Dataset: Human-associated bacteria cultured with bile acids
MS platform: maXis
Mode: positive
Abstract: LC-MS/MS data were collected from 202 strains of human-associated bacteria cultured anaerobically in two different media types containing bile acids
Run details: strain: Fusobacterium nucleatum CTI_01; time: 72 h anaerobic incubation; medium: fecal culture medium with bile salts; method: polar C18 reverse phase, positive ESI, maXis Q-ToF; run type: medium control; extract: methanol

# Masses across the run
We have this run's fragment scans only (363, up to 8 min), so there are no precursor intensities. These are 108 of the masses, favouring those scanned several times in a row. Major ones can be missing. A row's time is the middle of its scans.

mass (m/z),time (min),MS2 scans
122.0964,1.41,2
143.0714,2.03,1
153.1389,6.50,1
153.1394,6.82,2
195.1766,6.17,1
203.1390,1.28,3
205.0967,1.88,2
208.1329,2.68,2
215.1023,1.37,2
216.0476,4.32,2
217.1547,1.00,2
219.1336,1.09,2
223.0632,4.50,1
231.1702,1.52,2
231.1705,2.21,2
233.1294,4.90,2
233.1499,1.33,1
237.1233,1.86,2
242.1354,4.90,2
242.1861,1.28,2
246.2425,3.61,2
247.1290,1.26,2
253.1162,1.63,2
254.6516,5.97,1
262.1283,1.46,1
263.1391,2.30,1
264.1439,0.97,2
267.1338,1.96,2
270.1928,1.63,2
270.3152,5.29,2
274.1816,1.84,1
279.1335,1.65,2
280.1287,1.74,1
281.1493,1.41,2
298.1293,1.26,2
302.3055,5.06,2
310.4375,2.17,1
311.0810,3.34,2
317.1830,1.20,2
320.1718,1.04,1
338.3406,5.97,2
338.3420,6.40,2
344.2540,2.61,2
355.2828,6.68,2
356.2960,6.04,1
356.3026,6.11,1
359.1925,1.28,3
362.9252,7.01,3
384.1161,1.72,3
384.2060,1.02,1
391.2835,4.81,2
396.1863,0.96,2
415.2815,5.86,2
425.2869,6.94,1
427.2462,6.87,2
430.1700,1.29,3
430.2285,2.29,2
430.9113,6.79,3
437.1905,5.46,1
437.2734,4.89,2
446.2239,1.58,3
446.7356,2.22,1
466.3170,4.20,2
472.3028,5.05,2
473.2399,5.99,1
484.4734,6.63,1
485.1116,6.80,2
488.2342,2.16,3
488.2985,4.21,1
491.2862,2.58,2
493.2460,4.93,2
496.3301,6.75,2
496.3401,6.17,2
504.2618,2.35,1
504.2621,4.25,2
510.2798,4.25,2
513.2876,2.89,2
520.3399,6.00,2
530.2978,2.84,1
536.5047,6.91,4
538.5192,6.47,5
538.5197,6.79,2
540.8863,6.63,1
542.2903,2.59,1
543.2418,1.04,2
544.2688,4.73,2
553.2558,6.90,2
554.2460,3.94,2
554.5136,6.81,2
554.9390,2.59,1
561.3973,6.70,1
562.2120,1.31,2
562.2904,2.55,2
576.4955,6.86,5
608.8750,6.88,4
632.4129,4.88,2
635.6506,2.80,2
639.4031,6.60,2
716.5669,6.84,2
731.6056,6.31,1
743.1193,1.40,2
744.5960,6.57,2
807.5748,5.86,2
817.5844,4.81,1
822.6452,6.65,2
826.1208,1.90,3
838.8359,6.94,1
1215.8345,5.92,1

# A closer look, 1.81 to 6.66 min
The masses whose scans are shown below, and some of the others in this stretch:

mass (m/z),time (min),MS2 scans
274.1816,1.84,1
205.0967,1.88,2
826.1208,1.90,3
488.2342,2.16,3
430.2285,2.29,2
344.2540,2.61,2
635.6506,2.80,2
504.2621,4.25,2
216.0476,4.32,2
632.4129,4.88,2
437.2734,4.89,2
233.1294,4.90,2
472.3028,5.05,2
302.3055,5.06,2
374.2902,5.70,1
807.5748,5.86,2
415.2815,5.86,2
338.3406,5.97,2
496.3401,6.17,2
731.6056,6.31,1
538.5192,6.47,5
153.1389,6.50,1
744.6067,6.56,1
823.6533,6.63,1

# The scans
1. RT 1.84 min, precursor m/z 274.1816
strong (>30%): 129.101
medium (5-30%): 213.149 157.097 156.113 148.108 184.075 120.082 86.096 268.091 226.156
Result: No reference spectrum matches. Formula: undetermined. By mass alone: 86.096 C5H12N+.

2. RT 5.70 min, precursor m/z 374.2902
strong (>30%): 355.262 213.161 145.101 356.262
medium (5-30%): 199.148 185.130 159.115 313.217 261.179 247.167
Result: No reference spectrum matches. Formula: undetermined. By mass alone: 145.101 C11H13+.

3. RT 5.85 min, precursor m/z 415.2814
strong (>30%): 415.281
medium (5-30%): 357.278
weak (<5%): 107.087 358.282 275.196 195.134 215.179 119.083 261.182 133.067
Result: Composition C24H40NaO4+; not identified further. Possibly formed in the source.

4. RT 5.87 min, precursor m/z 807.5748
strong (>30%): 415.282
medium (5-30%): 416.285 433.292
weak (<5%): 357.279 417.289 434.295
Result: Composition C48H80NaO8+; not identified further.

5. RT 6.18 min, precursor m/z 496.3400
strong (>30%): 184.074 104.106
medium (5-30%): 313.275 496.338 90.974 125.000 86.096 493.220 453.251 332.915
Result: Lipid: LPC 16:0 (C24H50NO7P, [M+H]+). The spectrum gives chain length, not branching or attachment site.

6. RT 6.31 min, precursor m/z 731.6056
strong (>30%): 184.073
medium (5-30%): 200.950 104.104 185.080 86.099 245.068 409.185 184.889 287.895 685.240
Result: sphingomyelin; SM 36:1;O2; C41H83N2O6P; [M+H]+. Only the total of carbons and double bonds is known.

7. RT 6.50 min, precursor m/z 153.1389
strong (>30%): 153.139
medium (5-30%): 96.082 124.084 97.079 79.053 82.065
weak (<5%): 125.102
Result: Composition C9H17N2+; not identified further. Likely class: Azepanes.

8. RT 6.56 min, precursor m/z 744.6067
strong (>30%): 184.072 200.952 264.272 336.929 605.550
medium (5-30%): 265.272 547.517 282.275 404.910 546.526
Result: Best ion formula, uncertain: C41H83N3O6P+. A better scan would help confirm this. Some main peaks are unassigned, so the spectrum may be mixed.

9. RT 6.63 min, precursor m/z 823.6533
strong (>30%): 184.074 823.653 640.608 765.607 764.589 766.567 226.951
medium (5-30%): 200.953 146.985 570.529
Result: Tentatively the lipid PS O-38:0 (C44H88NO9P, [M+NH4]+).

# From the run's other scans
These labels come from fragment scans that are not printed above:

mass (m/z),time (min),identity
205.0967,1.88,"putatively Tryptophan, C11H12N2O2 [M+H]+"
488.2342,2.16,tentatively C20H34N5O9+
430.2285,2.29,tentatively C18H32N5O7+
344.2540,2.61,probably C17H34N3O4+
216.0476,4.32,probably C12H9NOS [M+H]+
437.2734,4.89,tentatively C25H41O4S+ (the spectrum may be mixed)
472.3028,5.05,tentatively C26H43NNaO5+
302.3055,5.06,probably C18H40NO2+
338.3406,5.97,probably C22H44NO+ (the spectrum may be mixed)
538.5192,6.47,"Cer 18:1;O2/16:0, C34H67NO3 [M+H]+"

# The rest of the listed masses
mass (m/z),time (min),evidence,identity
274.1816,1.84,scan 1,unknown
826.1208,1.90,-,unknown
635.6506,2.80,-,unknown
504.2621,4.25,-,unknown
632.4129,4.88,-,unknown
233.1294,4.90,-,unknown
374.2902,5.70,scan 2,unknown
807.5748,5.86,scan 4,C48H80NaO8+
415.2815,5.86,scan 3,C24H40NaO4+
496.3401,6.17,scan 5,"LPC 16:0, C24H50NO7P [M+H]+"
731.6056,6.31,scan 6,"SM 36:1;O2, C41H83N2O6P [M+H]+"
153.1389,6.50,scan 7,C9H17N2+
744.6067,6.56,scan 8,tentatively C41H83N3O6P+ (the spectrum may be mixed)
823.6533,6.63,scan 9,"tentatively PS O-38:0, C44H88NO9P [M+NH4]+"